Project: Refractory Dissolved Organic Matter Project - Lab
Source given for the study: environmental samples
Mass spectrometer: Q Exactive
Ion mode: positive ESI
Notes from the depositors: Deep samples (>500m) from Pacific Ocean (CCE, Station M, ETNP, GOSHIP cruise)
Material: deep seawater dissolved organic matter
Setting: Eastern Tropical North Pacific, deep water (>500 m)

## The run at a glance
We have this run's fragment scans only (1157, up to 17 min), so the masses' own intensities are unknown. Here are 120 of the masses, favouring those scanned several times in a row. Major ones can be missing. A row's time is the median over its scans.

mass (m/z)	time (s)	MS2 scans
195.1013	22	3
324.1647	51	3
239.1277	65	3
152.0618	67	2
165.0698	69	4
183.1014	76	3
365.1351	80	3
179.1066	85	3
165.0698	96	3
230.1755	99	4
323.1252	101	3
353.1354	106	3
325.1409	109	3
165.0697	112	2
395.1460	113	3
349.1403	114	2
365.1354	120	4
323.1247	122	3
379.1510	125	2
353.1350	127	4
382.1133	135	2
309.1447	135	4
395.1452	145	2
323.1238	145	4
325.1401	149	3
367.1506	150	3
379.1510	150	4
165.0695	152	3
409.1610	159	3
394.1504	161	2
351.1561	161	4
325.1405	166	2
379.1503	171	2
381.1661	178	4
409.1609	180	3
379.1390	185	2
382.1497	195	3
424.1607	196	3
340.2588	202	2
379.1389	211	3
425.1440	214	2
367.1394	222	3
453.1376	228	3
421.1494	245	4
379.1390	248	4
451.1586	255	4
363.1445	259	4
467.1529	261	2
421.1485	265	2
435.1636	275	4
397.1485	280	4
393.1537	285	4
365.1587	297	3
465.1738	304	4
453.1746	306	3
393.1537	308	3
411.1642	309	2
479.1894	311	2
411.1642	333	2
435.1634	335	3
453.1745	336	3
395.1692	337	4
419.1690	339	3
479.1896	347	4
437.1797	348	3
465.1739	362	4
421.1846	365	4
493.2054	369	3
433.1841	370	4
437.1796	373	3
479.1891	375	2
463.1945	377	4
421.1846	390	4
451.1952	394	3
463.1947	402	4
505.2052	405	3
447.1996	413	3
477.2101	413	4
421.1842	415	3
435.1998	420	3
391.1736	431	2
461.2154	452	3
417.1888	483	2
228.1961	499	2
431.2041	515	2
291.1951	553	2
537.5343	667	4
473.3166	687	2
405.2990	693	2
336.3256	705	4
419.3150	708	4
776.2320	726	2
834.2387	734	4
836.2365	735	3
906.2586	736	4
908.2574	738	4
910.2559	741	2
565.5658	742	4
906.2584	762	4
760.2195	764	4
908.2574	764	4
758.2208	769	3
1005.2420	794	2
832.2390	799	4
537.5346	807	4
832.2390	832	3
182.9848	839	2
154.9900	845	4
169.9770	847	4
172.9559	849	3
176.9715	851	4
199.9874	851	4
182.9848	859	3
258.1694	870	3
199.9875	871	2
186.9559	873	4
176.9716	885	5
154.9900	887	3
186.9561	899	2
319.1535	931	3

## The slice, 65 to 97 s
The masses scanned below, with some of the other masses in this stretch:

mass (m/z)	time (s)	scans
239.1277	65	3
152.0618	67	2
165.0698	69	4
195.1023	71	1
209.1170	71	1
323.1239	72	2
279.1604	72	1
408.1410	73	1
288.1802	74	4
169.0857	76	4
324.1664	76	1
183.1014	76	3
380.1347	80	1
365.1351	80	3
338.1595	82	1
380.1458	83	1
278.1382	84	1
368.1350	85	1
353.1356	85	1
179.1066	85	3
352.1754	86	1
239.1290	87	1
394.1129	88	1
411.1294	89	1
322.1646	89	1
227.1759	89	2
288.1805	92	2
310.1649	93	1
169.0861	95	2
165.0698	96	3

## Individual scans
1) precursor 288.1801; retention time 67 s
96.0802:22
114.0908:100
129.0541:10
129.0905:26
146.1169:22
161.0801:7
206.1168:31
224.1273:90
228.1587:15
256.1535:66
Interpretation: Likely formula C14H25NO5 ([M+H]+, ion C14H26NO5+). Likely class: Fatty Acyls.
Structure candidates for C14H25NO5 [M+H]+, most likely first: COC(=O)CCCCCNC(=O)CCCCCC(=O)O (in silico) 0.10; COC(=O)CCCCCNC(=O)CCCCC(=O)OC (in silico) 0.05; not listed 0.85
Fragment ions: 96.0802: C6H10N+; 114.0908: C6H12NO+; 129.0541: C6H9O3+; 129.0905: C7H13O2+; 146.1169: C7H16NO2+; 161.0801: C7H13O4+; 206.1168: C12H16NO2+; 224.1273: C12H18NO3+; 228.1587: C12H22NO3+ loss of C2H4O2; 256.1535: C13H22NO4+ loss of CH4O

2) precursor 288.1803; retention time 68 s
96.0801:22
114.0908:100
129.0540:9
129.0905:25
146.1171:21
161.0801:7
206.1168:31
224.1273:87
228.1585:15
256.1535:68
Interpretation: Likely formula C14H25NO5 ([M+H]+, ion C14H26NO5+). Likely class: Fatty Acyls.
Structure candidates for C14H25NO5 [M+H]+, most likely first: COC(=O)CCCCCNC(=O)CCCCCC(=O)O (in silico) 0.10; COC(=O)CCCCCNC(=O)CCCCC(=O)OC (in silico) 0.05; not listed 0.85
Fragment ions: 96.0801: C6H10N+; 114.0908: C6H12NO+; 129.0540: C6H9O3+; 129.0905: C7H13O2+; 146.1171: C7H16NO2+; 161.0801: C7H13O4+; 206.1168: C12H16NO2+; 224.1273: C12H18NO3+; 228.1585: C12H22NO3+ loss of C2H4O2; 256.1535: C13H22NO4+ loss of CH4O

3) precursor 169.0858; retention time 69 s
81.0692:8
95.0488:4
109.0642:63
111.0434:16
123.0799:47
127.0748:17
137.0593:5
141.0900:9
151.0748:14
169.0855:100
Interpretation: Likely formula C9H12O3 ([M+H]+, ion C9H13O3+).
Structure candidates for C9H12O3 [M+H]+, most likely first: 3-methyl-2-(3-oxobutyl)-2H-furan-5-one, CC(=O)CCC1OC(=O)C=C1C 0.11; 3,5-dimethyl-5-(2-oxopropyl)furan-2-one, CC(=O)CC1(C)C=C(C)C(=O)O1 0.04; 8-oxaspiro[4.5]decane-7,9-dione, O=C1CC2(CCCC2)CC(=O)O1 0.03; not listed 0.82
Fragment ions: 81.0692: C6H9+ loss of C3H4O3; 95.0488: C6H7O+ loss of C3H6O2; 109.0642: C7H9O+ loss of C2H4O2; 111.0434: C6H7O2+ loss of C3H6O; 123.0799: C8H11O+ loss of CH2O2; 127.0748: C7H11O2+ loss of C2H2O; 137.0593: C8H9O2+ loss of CH4O; 141.0900: C8H13O2+ loss of CO; 151.0748: C9H11O2+ loss of H2O; 169.0855: C9H13O3+ (precursor)

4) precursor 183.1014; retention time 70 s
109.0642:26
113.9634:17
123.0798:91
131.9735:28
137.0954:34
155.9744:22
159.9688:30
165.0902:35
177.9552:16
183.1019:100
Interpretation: Likely formula C10H14O3 ([M+H]+, ion C10H15O3+).
Structure candidates for C10H14O3 [M+H]+, most likely first: 3-[(E)-hex-2-enyl]oxolane-2,5-dione, CCCC=CCC1CC(=O)OC1=O 0.12; 3-[(E)-4-methylpent-2-enyl]oxolane-2,5-dione, CC(C)C=CCC1CC(=O)OC1=O 0.05; 3-(1-ethylcyclobutyl)oxolane-2,5-dione, CCC1(C2CC(=O)OC2=O)CCC1 0.04; not listed 0.79
Fragment ions: 109.0642: C7H9O+ loss of C3H6O2; 123.0798: C8H11O+ loss of C2H4O2; 137.0954: C9H13O+ loss of CH2O2; 165.0902: C10H13O2+ loss of H2O; 183.1019: C10H15O3+ (precursor)

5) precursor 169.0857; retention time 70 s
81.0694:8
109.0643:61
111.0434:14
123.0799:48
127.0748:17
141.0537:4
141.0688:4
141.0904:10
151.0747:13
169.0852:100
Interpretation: Likely formula C9H12O3 ([M+H]+, ion C9H13O3+).
Structure candidates for C9H12O3 [M+H]+, most likely first: 3-methyl-2-(3-oxobutyl)-2H-furan-5-one, CC(=O)CCC1OC(=O)C=C1C 0.11; 3,5-dimethyl-5-(2-oxopropyl)furan-2-one, CC(=O)CC1(C)C=C(C)C(=O)O1 0.04; 8-oxaspiro[4.5]decane-7,9-dione, O=C1CC2(CCCC2)CC(=O)O1 0.03; not listed 0.82
Fragment ions: 81.0694: C6H9+ loss of C3H4O3; 109.0643: C7H9O+ loss of C2H4O2; 111.0434: C6H7O2+ loss of C3H6O; 123.0799: C8H11O+ loss of CH2O2; 127.0748: C7H11O2+ loss of C2H2O; 141.0537: C7H9O3+ loss of C2H4; 141.0904: C8H13O2+ loss of CO; 151.0747: C9H11O2+ loss of H2O; 169.0852: C9H13O3+ (precursor)

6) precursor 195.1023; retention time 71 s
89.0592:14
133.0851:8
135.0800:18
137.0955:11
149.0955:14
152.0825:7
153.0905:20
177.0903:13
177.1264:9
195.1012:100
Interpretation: Likely formula C11H14O3 ([M+H]+, ion C11H15O3+).
Fragment ions: 135.0800: C9H11O+ loss of C2H4O2; 137.0955: C9H13O+ loss of C2H2O2; 149.0955: C10H13O+ loss of CH2O2; 152.0825: C9H12O2+•; 153.0905: C9H13O2+ loss of C2H2O; 177.0903: C11H13O2+ loss of H2O; 195.1012: C11H15O3+ (precursor)

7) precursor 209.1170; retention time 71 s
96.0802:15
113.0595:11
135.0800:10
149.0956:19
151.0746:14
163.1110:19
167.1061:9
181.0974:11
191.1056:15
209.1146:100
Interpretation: Precursor loses H2O to 191.1056, C2H2O to 167.1061, CH2O2 to 163.1110, C2H4O2 to 149.0956. Fragments with one fitting formula: 163.1110 C11H15O+, 149.0956 C10H13O+, 135.0800 C9H11O+, 113.0595 C6H9O2+.

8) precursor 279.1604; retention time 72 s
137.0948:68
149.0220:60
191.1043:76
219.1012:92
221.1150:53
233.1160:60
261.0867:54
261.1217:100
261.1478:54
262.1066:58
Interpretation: Not annotated.

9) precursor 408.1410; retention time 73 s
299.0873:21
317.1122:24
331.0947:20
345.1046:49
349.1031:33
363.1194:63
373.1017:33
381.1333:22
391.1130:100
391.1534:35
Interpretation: Precursor loses NH3 to 391.1130, CH3NO to 363.1194. Formula candidates: C16H27NO9P+, score 0.10.

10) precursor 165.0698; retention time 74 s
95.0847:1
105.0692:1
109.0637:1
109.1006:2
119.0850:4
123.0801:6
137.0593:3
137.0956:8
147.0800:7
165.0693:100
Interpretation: Unknown.

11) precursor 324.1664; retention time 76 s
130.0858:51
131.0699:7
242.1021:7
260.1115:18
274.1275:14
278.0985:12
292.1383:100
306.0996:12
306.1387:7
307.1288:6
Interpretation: Fragments with one fitting formula: 131.0699 C6H11O3+, 130.0858 C6H12NO2+.

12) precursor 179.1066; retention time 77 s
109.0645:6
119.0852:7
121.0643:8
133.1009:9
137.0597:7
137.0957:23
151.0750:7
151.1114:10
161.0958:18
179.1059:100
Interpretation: Ion formula C11H15O2+; adduct and structure open.
Fragment ions: 109.0645: C7H9O+ loss of C4H6O; 119.0852: C9H11+ loss of C2H4O2; 121.0643: C8H9O+ loss of C3H6O; 133.1009: C10H13+ loss of CH2O2; 137.0597: C8H9O2+ loss of C3H6; 137.0957: C9H13O+ loss of C2H2O; 151.0750: C9H11O2+ loss of C2H4; 151.1114: C10H15O+ loss of CO; 161.0958: C11H13O+ loss of H2O; 179.1059: C11H15O2+ (precursor)

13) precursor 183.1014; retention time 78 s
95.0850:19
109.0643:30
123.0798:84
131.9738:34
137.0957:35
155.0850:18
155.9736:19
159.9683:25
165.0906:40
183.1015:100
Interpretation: Ion formula C10H15O3+; adduct and structure open.
Fragment ions: 95.0850: C7H11+ loss of C3H4O3; 109.0643: C7H9O+ loss of C3H6O2; 123.0798: C8H11O+ loss of C2H4O2; 137.0957: C9H13O+ loss of CH2O2; 165.0906: C10H13O2+ loss of H2O; 183.1015: C10H15O3+ (precursor)

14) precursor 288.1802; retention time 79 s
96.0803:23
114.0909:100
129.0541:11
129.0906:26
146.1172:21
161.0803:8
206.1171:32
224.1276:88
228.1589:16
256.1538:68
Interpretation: Likely formula C14H25NO5 ([M+H]+, ion C14H26NO5+). Likely class: Fatty Acyls.
Structure candidates for C14H25NO5 [M+H]+, most likely first: COC(=O)CCCCCNC(=O)CCCCCC(=O)O (in silico) 0.10; COC(=O)CCCCCNC(=O)CCCCC(=O)OC (in silico) 0.05; not listed 0.85
Fragment ions: 96.0803: C6H10N+; 114.0909: C6H12NO+; 129.0541: C6H9O3+; 129.0906: C7H13O2+; 146.1172: C7H16NO2+; 161.0803: C7H13O4+; 206.1171: C12H16NO2+; 224.1276: C12H18NO3+; 228.1589: C12H22NO3+ loss of C2H4O2; 256.1538: C13H22NO4+ loss of CH4O

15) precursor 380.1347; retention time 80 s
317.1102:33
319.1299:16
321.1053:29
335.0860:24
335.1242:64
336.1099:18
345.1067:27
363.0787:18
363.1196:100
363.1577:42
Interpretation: Likely metal adduct ion.

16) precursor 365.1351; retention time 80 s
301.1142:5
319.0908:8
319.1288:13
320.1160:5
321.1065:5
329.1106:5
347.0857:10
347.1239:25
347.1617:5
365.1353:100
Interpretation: Best ion formula, uncertain: C20H22NaO5+. This ion alone may not settle the call.

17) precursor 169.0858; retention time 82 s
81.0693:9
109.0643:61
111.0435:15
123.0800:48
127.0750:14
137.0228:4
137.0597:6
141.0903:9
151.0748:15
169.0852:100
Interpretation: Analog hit: Vanylglycol | COc1cc(C(O)CO)ccc1O | [M+H-H2O]+ | delta +2.0157 | +H2. That gives C9H13O3+. Treat the relationship as a lead only.
Fragment ions: 81.0693: C6H9+ loss of C3H4O3; 109.0643: C7H9O+ loss of C2H4O2; 111.0435: C6H7O2+ loss of C3H6O; 123.0800: C8H11O+ loss of CH2O2; 127.0750: C7H11O2+ loss of C2H2O; 137.0597: C8H9O2+ loss of CH4O; 151.0748: C9H11O2+ loss of H2O; 169.0852: C9H13O3+ (precursor)

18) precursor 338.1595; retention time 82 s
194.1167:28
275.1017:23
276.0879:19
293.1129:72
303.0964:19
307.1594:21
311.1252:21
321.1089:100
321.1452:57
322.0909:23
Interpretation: Likely metal adduct ion.

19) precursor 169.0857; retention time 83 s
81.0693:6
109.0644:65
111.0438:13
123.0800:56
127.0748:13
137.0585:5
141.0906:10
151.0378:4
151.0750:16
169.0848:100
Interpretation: Likely formula C9H12O3 ([M+H]+, ion C9H13O3+).
Structure candidates for C9H12O3 [M+H]+, most likely first: 3-methyl-2-(3-oxobutyl)-2H-furan-5-one, CC(=O)CCC1OC(=O)C=C1C 0.11; 3,5-dimethyl-5-(2-oxopropyl)furan-2-one, CC(=O)CC1(C)C=C(C)C(=O)O1 0.04; 8-oxaspiro[4.5]decane-7,9-dione, O=C1CC2(CCCC2)CC(=O)O1 0.03; not listed 0.82
Fragment ions: 81.0693: C6H9+ loss of C3H4O3; 109.0644: C7H9O+ loss of C2H4O2; 111.0438: C6H7O2+ loss of C3H6O; 123.0800: C8H11O+ loss of CH2O2; 127.0748: C7H11O2+ loss of C2H2O; 137.0585: C8H9O2+ loss of CH4O; 141.0906: C8H13O2+ loss of CO; 151.0750: C9H11O2+ loss of H2O; 169.0848: C9H13O3+ (precursor)

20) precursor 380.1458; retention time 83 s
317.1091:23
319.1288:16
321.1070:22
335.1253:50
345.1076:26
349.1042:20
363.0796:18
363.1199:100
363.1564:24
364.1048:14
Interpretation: Precursor loses H2O + NH3 to 345.1076. Formula candidates: C20H23NNaO5+, score 0.38.

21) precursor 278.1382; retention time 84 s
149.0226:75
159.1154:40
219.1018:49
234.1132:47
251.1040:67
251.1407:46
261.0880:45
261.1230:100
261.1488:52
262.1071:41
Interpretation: Best ion formula, uncertain: C15H20NO4+.

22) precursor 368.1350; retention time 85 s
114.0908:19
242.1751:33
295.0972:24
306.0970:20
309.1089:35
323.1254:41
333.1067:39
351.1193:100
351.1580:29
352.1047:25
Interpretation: Likely metal adduct ion.

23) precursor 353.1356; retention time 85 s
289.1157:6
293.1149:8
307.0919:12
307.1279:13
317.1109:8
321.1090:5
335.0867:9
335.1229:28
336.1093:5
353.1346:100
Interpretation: Best ion formula, uncertain: C19H22NaO5+.
Fragment ions: 293.1149: C19H17O3+; 307.0919: C17H16NaO4+ loss of C2H6O; 307.1279: C18H20NaO3+ loss of CH2O2; 321.1090: C18H18NaO4+ loss of CH4O; 335.1229: C19H20NaO4+ loss of H2O; 353.1346: C19H22NaO5+ (precursor)

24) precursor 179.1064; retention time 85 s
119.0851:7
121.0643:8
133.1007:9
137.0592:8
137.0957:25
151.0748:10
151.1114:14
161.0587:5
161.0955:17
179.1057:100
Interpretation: Ion formula C11H15O2+; adduct and structure open.
Fragment ions: 119.0851: C9H11+ loss of C2H4O2; 121.0643: C8H9O+ loss of C3H6O; 133.1007: C10H13+ loss of CH2O2; 137.0592: C8H9O2+ loss of C3H6; 137.0957: C9H13O+ loss of C2H2O; 151.0748: C9H11O2+ loss of C2H4; 151.1114: C10H15O+ loss of CO; 161.0955: C11H13O+ loss of H2O; 179.1057: C11H15O2+ (precursor)

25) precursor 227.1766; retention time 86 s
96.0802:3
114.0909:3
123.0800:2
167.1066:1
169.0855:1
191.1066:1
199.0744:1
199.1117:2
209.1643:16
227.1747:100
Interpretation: Fragments with one fitting formula: 123.0800 C8H11O+, 114.0909 C6H12NO+, 96.0802 C6H10N+.

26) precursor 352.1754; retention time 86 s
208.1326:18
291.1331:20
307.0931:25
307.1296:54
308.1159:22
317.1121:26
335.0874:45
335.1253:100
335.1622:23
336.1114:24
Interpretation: Likely metal adduct ion. A better scan would help confirm this.

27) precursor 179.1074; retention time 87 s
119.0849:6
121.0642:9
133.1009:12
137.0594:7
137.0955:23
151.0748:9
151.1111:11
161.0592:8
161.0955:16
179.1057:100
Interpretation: Ion formula C11H15O2+; adduct and structure open.
Fragment ions: 119.0849: C9H11+ loss of C2H4O2; 121.0642: C8H9O+ loss of C3H6O; 133.1009: C10H13+ loss of CH2O2; 137.0594: C8H9O2+ loss of C3H6; 137.0955: C9H13O+ loss of C2H2O; 151.0748: C9H11O2+ loss of C2H4; 151.1111: C10H15O+ loss of CO; 161.0955: C11H13O+ loss of H2O; 179.1057: C11H15O2+ (precursor)

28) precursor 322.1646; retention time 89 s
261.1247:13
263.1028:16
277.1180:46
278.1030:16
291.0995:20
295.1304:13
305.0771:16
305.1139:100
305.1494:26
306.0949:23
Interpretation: Best ion formula, uncertain: C17H24NO5+. This spectrum alone may not be enough to confirm it. Some main peaks are unassigned, so the spectrum may be mixed.

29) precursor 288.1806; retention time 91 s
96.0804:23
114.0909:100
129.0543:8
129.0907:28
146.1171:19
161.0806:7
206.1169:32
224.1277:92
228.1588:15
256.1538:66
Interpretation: Likely formula C14H25NO5 ([M+H]+, ion C14H26NO5+).
Structure candidates for C14H25NO5 [M+H]+, most likely first: COC(=O)CCCCCNC(=O)CCCCCC(=O)O (in silico) 0.10; COC(=O)CCCCCNC(=O)CCCCC(=O)OC (in silico) 0.05; not listed 0.85
Fragment ions: 96.0804: C6H10N+; 114.0909: C6H12NO+; 129.0543: C6H9O3+; 129.0907: C7H13O2+; 146.1171: C7H16NO2+; 161.0806: C7H13O4+; 206.1169: C12H16NO2+; 224.1277: C12H18NO3+; 228.1588: C12H22NO3+ loss of C2H4O2; 256.1538: C13H22NO4+ loss of CH4O

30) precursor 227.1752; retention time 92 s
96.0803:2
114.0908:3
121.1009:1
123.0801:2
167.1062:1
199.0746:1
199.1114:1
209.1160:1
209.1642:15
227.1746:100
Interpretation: Ion formula C12H23N2O2+; adduct and structure open.
Fragment ions: 96.0803: C6H10N+; 114.0908: C6H12NO+; 121.1009: C9H13+; 123.0801: C8H11O+; 167.1062: C10H15O2+ loss of C2H8N2; 209.1642: C12H21N2O+ loss of H2O; 227.1746: C12H23N2O2+ (precursor)

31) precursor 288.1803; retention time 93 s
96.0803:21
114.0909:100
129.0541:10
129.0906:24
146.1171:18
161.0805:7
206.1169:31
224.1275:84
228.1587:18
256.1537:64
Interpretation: Likely formula C14H25NO5 ([M+H]+, ion C14H26NO5+). Likely class: Fatty Acyls.
Structure candidates for C14H25NO5 [M+H]+, most likely first: COC(=O)CCCCCNC(=O)CCCCCC(=O)O (in silico) 0.10; COC(=O)CCCCCNC(=O)CCCCC(=O)OC (in silico) 0.05; not listed 0.85
Fragment ions: 96.0803: C6H10N+; 114.0909: C6H12NO+; 129.0541: C6H9O3+; 129.0906: C7H13O2+; 146.1171: C7H16NO2+; 161.0805: C7H13O4+; 206.1169: C12H16NO2+; 224.1275: C12H18NO3+; 228.1587: C12H22NO3+ loss of C2H4O2; 256.1537: C13H22NO4+ loss of CH4O

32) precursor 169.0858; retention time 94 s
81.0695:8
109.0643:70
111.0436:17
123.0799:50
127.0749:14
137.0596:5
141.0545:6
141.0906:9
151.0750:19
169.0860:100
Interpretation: Likely formula C9H12O3 ([M+H]+, ion C9H13O3+).
Structure candidates for C9H12O3 [M+H]+, most likely first: 3-methyl-2-(3-oxobutyl)-2H-furan-5-one, CC(=O)CCC1OC(=O)C=C1C 0.11; 3,5-dimethyl-5-(2-oxopropyl)furan-2-one, CC(=O)CC1(C)C=C(C)C(=O)O1 0.04; 8-oxaspiro[4.5]decane-7,9-dione, O=C1CC2(CCCC2)CC(=O)O1 0.03; not listed 0.82
Fragment ions: 81.0695: C6H9+ loss of C3H4O3; 109.0643: C7H9O+ loss of C2H4O2; 111.0436: C6H7O2+ loss of C3H6O; 123.0799: C8H11O+ loss of CH2O2; 127.0749: C7H11O2+ loss of C2H2O; 137.0596: C8H9O2+ loss of CH4O; 141.0545: C7H9O3+ loss of C2H4; 141.0906: C8H13O2+ loss of CO; 151.0750: C9H11O2+ loss of H2O; 169.0860: C9H13O3+ (precursor)

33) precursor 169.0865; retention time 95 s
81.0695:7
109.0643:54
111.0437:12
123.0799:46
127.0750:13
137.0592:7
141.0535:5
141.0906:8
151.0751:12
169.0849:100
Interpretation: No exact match. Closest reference: Vanylglycol, COc1cc(C(O)CO)ccc1O ([M+H-H2O]+ 167.0703), shifted by +2.0157 (+H2). That gives C9H13O3+. The formula is firmer than the structure.
Fragment ions: 81.0695: C6H9+ loss of C3H4O3; 109.0643: C7H9O+ loss of C2H4O2; 111.0437: C6H7O2+ loss of C3H6O; 123.0799: C8H11O+ loss of CH2O2; 127.0750: C7H11O2+ loss of C2H2O; 137.0592: C8H9O2+ loss of CH4O; 151.0751: C9H11O2+ loss of H2O; 169.0849: C9H13O3+ (precursor)

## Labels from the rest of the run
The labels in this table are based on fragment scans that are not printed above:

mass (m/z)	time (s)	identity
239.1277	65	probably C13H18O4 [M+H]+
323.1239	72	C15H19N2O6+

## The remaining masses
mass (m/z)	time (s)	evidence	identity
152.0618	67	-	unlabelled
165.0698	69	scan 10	unlabelled
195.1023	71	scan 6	probably C11H14O3 [M+H]+
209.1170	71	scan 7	unlabelled
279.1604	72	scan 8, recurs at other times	unlabelled (perhaps background, or a peak's tail)
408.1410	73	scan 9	unlabelled
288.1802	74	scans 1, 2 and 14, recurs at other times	probably C14H25NO5 [M+H]+ (perhaps background, or a peak's tail)
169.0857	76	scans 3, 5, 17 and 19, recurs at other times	probably C9H12O3 [M+H]+ (perhaps background, or a peak's tail)
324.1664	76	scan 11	unlabelled
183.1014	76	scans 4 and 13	probably C10H14O3 [M+H]+
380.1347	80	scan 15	probably a metal adduct ion
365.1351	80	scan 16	tentatively C20H22NaO5+
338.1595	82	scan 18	probably a metal adduct ion
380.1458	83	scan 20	unlabelled
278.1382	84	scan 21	tentatively C15H20NO4+
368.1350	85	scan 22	probably a metal adduct ion
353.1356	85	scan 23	tentatively C19H22NaO5+
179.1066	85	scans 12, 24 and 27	C11H15O2+
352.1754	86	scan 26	probably a metal adduct ion
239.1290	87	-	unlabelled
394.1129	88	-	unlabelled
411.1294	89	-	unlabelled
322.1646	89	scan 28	tentatively C17H24NO5+ (the spectrum may be mixed)
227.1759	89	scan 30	C12H23N2O2+
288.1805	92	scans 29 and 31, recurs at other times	probably C14H25NO5 [M+H]+ (perhaps background, or a peak's tail)
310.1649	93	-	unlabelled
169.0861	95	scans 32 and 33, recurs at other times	probably C9H12O3 [M+H]+ (perhaps background, or a peak's tail)
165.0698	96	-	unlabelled